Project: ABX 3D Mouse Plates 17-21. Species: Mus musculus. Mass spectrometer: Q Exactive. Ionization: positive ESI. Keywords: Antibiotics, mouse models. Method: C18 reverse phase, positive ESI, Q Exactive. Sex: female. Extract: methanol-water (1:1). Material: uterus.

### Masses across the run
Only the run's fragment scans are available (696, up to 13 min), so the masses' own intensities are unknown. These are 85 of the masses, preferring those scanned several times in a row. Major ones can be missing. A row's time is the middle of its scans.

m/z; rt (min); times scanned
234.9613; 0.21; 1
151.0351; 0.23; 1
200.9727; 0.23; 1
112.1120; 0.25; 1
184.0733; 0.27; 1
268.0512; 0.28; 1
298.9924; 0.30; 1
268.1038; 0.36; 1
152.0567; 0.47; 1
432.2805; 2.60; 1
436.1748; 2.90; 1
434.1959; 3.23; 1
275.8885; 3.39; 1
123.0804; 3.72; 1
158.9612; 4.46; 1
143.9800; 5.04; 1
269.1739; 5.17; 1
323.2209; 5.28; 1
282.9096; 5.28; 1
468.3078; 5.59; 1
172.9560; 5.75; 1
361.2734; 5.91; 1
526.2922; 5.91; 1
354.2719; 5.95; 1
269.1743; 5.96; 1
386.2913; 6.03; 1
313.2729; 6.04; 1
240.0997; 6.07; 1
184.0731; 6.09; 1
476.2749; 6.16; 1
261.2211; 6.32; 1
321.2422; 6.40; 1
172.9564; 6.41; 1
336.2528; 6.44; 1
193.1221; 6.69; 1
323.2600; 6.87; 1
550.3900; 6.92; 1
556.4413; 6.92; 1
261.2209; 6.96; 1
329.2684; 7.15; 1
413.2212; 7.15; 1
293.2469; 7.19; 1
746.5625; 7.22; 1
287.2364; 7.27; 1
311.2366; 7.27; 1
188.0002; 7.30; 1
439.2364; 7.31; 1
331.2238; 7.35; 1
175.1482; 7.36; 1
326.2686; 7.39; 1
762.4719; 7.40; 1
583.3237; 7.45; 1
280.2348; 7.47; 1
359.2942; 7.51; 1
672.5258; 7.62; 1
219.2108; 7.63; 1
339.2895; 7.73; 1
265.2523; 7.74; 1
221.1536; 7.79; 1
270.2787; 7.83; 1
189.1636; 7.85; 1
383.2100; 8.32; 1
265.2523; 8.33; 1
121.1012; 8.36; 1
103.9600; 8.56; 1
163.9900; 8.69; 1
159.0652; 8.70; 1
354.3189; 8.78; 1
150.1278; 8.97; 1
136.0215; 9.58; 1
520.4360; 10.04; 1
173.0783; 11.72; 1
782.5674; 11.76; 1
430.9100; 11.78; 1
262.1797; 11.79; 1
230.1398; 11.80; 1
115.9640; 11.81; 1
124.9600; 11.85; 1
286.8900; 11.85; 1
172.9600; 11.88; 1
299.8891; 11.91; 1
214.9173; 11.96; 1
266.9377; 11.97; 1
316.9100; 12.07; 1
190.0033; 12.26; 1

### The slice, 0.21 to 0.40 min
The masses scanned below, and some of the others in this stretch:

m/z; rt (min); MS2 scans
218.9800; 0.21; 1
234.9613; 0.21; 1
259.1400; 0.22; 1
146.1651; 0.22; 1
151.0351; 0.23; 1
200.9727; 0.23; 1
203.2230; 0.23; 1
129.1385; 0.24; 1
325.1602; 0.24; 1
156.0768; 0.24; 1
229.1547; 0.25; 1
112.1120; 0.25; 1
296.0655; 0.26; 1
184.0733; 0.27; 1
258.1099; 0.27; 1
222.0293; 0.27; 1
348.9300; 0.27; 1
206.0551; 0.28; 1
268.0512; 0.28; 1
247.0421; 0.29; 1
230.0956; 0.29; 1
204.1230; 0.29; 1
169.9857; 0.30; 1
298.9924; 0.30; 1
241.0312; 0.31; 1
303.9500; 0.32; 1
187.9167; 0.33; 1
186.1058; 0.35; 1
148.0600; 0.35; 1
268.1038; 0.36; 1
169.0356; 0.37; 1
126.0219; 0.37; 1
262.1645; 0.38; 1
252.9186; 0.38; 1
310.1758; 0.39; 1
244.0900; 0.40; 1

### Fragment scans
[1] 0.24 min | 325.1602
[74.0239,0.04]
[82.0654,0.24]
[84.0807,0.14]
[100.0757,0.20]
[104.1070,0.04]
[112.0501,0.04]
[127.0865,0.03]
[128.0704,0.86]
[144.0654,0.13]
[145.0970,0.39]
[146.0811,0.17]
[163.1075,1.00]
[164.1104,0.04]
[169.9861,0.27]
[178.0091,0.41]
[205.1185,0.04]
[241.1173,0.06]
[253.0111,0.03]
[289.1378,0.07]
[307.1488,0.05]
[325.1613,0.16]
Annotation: [M+H]+ of C12H24N2O8; a weak lead is 5-(beta-galactosyloxy)-lysine, NCC(CCC(N)C(=O)O)OC1OC(CO)C(O)C(O)C1O or something close to it.
Annotated peaks: 325.1613 C12H25N2O8+ precursor; 307.1488 C12H23N2O7+ (H2O lost); 241.1173 C11H17N2O4+; 163.1075 C6H15N2O3+ (C6H10O5 lost); 146.0811 C6H12NO3+ (C6H13NO5 lost); 145.0970 C6H13N2O2+ (C6H12O6 lost); 144.0654 C6H10NO3+ (C6H15NO5 lost); 128.0704 C6H10NO2+ (C6H15NO6 lost); 104.1070 C5H14NO+; 100.0757 C5H10NO+; 84.0807 C5H10N+; 82.0654 C5H8N+; 74.0239 C2H4NO2+

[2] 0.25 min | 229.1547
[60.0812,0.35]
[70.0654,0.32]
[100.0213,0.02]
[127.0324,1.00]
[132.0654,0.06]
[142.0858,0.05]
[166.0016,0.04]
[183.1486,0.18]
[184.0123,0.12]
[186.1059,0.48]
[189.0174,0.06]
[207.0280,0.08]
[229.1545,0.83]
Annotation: Ion formula C11H21N2O3+; adduct and structure open. A better scan would help confirm this.

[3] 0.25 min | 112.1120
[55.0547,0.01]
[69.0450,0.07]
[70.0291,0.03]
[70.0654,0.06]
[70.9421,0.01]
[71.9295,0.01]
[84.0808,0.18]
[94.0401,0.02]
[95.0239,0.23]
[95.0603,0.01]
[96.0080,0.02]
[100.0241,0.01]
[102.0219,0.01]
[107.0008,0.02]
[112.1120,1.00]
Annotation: Ion formula C7H14N+; adduct and structure open. Possibly formed in the source.

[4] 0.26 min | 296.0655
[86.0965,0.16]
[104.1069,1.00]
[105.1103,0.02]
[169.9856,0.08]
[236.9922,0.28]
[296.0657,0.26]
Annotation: Likely Glycero-3-phosphocholine, C[N+](C)(C)CCOP(=O)([O-])OCC(O)CO (C8H20NO6P, [M+K]+).
Chance of each structure for C8H20NO6P [M+K]+: Glycero-3-phosphocholine, C[N+](C)(C)CCOP(=O)([O-])OCC(O)CO (0.78); other (0.22)
Annotated peaks: 296.0657 C8H20KNO6P+ precursor; 236.9922 C5H11KO6P+ (piece *CCOP(=O)([O-])OCC(O)CO); 104.1069 C5H14NO+ choline; 86.0965 C5H12N+

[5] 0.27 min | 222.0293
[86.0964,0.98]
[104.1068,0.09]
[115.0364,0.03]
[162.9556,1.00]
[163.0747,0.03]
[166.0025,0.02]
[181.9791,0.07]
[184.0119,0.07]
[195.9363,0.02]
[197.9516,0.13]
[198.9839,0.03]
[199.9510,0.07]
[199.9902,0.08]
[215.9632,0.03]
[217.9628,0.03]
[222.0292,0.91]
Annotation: Tentatively Phosphocholine, C[N+](C)(C)CCOP(=O)([O-])O (C5H14NO4P, [M+K]+).
Chance of each structure for C5H14NO4P [M+K]+: Phosphocholine, C[N+](C)(C)CCOP(=O)([O-])O (0.63); other (0.37)
Annotated peaks: 222.0292 C5H14KNO4P+ precursor; 162.9556 C2H5KO4P+ (C3H9N lost); 104.1068 C5H14NO+ (KO3P lost); 86.0964 C5H12N+ (H2KO4P lost)

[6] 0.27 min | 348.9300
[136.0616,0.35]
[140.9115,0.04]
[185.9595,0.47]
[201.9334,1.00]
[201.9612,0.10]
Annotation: Reads as inorganic or metal-containing ion.

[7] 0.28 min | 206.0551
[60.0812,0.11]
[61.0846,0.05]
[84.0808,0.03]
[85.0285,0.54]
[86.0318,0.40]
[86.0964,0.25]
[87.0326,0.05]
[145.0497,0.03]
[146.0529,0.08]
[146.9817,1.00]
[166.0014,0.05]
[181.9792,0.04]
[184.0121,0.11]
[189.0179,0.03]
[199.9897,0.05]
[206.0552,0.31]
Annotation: Elutes with scan 5, and together they fit one molecule, C5H14NO4P, as [M+K]+ there and [M+Na]+ here. Tentatively Phosphocholine, C[N+](C)(C)CCOP(=O)([O-])O (C5H14NO4P, [M+Na]+).
Chance of each structure for C5H14NO4P [M+Na]+: Phosphocholine, C[N+](C)(C)CCOP(=O)([O-])O (0.67); other (0.33)
Annotated peaks: 206.0552 C5H14NNaO4P+ precursor; 146.9817 C2H5NaO4P+ (C3H9N lost); 86.0964 C5H12N+ (H2NaO4P lost); 60.0812 C3H10N+ (C2H4NaO4P lost)

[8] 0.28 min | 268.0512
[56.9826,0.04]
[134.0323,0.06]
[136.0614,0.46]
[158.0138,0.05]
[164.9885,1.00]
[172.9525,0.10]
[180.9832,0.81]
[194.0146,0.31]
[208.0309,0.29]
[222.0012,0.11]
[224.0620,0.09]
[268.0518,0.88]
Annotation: Likely Ergothioneine, C[N+](C)(C)C(Cc1cnc([S-])[nH]1)C(=O)O (C9H15N3O2S, [M+K]+). This ion alone may not settle the call.
Annotated peaks: 268.0518 C9H15KN3O2S+ precursor; 224.0620 C8H15KN3S+ (CO2 lost); 208.0309 C7H11KN3S+ (C2H4O2 lost); 194.0146 C6H9KN3S+ (C3H6O2 lost); 180.9832 C5H6KN2OS+ (C4H9NO lost); 164.9885 C5H6KN2S+ (C4H9NO2 lost)

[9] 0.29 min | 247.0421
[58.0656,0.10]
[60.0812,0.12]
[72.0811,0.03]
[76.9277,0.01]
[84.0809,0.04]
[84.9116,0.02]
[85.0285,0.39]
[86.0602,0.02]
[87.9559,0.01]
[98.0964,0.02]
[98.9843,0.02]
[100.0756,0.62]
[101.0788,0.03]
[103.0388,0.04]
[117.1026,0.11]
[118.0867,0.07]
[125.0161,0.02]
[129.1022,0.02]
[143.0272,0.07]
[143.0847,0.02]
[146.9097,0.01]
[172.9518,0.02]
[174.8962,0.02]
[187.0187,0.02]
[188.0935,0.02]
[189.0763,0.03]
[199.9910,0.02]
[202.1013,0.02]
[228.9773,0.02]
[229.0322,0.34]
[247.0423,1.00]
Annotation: Likely formula C7H12O8 ([M+Na]+, ion C7H12NaO8+).

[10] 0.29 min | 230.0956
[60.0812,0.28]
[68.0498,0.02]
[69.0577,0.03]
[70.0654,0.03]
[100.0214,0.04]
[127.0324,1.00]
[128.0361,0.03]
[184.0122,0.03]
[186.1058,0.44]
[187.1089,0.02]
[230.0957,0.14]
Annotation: Comes out with scan 8, and together they fit one molecule, C9H15N3O2S, as [M+K]+ there and [M+H]+ here. Level 2: Ergothioneine | C9H15N3O2S | [M+H]+ | C[N+](C)(C)C(Cc1c[nH]c(=S)[nH]1)C(=O)[O-].
Annotated peaks: 230.0957 C9H16N3O2S+ precursor; 186.1058 C8H16N3S+ (CO2 lost); 127.0324 C5H7N2S+ (C4H9NO2 lost); 100.0214 C4H6NS+ (C5H10N2O2 lost); 68.0498 C4H6N+ (C5H10N2O2S lost); 60.0812 C3H10N+ protonated trimethylamine

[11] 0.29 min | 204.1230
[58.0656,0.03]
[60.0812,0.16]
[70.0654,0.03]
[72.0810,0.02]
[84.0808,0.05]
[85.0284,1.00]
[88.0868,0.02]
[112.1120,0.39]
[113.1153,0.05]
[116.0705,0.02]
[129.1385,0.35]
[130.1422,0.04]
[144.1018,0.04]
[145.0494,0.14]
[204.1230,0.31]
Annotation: [M]+ of C9H18NO4; a weak lead is Acetylcarnitine, CC(=O)OC(CC(=O)O)C[N+](C)(C)C or something close to it.
Annotated peaks: 204.1230 C9H18NO4+ precursor; 145.0494 C6H9O4+ (C3H9N lost); 112.1120 C7H14N+ (C2H4O4 lost); 85.0284 C4H5O2+ (C5H13NO2 lost); 84.0808 C5H10N+ (C4H8O4 lost); 60.0812 C3H10N+ (C6H8O4 lost)

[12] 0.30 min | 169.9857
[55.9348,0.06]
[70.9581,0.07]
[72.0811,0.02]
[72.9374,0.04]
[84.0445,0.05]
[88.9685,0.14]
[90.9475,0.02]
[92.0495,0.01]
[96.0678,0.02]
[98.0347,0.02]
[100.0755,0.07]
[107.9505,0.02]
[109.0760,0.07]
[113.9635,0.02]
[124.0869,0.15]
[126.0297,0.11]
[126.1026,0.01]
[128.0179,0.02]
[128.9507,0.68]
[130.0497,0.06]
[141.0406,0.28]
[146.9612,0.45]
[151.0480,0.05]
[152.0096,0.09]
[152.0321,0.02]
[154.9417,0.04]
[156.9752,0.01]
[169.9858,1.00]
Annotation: Reads as inorganic or metal-containing ion. A better scan would help confirm this.

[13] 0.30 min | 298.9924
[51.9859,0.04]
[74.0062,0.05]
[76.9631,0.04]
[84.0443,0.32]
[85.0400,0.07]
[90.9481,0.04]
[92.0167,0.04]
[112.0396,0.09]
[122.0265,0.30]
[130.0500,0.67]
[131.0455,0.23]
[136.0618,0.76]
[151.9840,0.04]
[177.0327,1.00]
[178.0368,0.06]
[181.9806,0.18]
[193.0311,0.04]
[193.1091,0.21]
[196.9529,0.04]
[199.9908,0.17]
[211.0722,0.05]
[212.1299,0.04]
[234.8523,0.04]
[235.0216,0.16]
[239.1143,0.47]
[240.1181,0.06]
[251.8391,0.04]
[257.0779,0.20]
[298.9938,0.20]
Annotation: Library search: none. Formula: undetermined. Small ions: 85.0400 C3H5N2O+, 84.0443 C4H6NO+. Commonly read as 84.0443 (glutamate or glutamine fragment), though other structures fit.

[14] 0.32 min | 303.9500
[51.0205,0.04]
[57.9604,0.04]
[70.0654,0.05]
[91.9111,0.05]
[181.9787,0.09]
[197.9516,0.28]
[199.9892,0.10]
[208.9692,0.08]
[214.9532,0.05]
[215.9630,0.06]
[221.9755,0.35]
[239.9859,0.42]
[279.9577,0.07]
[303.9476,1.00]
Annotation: Reads as inorganic or metal-containing ion.

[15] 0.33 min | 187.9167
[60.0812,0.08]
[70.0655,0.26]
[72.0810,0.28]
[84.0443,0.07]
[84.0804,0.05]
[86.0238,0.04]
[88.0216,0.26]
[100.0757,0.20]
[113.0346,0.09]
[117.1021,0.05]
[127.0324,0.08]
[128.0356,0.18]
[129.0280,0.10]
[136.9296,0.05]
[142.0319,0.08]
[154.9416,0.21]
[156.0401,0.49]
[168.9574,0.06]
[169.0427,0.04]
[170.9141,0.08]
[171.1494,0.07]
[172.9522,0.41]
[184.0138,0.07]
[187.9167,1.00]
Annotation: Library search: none. Formula: undetermined.

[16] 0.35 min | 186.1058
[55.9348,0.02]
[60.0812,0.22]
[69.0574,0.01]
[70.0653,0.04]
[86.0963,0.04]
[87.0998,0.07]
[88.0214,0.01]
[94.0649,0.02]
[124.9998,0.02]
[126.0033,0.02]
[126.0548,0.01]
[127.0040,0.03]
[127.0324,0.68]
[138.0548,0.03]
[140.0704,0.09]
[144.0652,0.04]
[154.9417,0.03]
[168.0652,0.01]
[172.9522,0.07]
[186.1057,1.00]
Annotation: Ion formula C8H16N3S+; adduct and structure open. A better scan would help confirm this.
Chance of each structure for C8H16N3S [M]+: C[N+](C)(C)CCc1csc(N)n1 (in silico) (0.06); C[N+](C)(C)CCSc1ncc[nH]1 (in silico) (0.05); other (0.89)
Annotated peaks: 186.1057 C8H16N3S+ precursor; 127.0324 C5H7N2S+ (C3H9N lost); 86.0963 C5H12N+ (C3H4N2S lost); 70.0653 C4H8N+ (C4H8N2S lost); 60.0812 C3H10N+ (C5H6N2S lost)

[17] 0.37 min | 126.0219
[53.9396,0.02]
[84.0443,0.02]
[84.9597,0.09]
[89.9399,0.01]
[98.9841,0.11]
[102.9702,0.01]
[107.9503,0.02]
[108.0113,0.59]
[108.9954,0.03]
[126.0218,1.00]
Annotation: [M+H]+ of C2H7NO3S: Taurine, NCCS(=O)(=O)O.
Chance of each structure for C2H7NO3S [M+H]+: Taurine, NCCS(=O)(=O)O (0.96); other (0.04)
Annotated peaks: 126.0218 C2H8NO3S+ precursor; 108.9954 C2H5O3S+ (NH3 lost); 108.0113 C2H6NO2S+ (H2O lost)

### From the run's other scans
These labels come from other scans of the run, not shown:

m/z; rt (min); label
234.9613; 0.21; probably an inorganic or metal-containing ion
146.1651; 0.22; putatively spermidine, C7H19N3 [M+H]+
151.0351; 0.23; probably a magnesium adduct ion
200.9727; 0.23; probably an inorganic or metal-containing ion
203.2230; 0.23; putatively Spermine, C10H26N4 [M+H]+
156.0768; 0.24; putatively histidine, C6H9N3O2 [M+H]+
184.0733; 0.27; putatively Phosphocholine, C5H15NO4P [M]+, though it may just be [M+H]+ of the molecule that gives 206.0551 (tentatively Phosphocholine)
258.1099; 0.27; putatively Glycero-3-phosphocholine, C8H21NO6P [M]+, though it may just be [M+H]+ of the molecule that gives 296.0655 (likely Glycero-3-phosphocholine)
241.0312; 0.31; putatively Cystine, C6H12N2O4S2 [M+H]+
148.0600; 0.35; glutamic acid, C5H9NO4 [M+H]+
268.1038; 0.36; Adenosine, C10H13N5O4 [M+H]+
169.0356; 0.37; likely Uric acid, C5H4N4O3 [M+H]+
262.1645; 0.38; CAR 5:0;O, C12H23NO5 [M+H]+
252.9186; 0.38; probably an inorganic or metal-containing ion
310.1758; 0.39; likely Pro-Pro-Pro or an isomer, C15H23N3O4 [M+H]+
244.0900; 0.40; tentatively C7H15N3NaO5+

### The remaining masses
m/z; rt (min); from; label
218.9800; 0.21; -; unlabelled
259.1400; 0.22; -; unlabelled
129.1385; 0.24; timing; probably [M+H-NH3]+ of the molecule that gives 146.1651 (putatively spermidine)
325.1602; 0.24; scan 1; tentatively 5-(beta-galactosyloxy)-lysine or an isomer, C12H24N2O8 [M+H]+
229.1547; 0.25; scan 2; probably C11H21N2O3+
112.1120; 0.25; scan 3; probably C7H14N+
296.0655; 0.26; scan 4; likely Glycero-3-phosphocholine, C8H20NO6P [M+K]+
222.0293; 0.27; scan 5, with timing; probably [M+K]+ of the molecule that gives 206.0551 (tentatively Phosphocholine)
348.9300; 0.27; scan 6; probably an inorganic or metal-containing ion
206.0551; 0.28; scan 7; tentatively Phosphocholine, C5H14NO4P [M+Na]+
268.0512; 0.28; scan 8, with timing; probably [M+K]+ of the molecule that gives 230.0956 (putatively Ergothioneine)
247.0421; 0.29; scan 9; probably C7H12O8 [M+Na]+
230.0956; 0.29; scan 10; putatively Ergothioneine, C9H15N3O2S [M+H]+
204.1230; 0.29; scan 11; tentatively Acetylcarnitine or an isomer, C9H18NO4 [M]+
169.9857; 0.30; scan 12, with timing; probably [M+2Na-H]+ of the molecule that gives 126.0219 (Taurine)
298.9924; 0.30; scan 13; unlabelled
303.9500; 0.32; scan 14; probably an inorganic or metal-containing ion
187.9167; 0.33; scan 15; unlabelled
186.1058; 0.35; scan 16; probably C8H16N3S+
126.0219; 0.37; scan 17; Taurine, C2H7NO3S [M+H]+

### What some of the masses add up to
- At 0.22 min, 2 masses probably come from one molecule, putatively spermidine (C7H19N3): 146.1651 [M+H]+ and 129.1385 [M+H-NH3]+.
- At 0.28 min, 2 masses probably come from one molecule, tentatively Phosphocholine (C5H14NO4P): 206.0551 [M+Na]+ and 222.0293 [M+K]+.
- At 0.29 min, 2 masses probably come from one molecule, putatively Ergothioneine (C9H15N3O2S): 230.0956 [M+H]+ and 268.0512 [M+K]+.
- At 0.37 min, 2 masses probably come from one molecule, Taurine (C2H7NO3S): 126.0219 [M+H]+ and 169.9857 [M+2Na-H]+.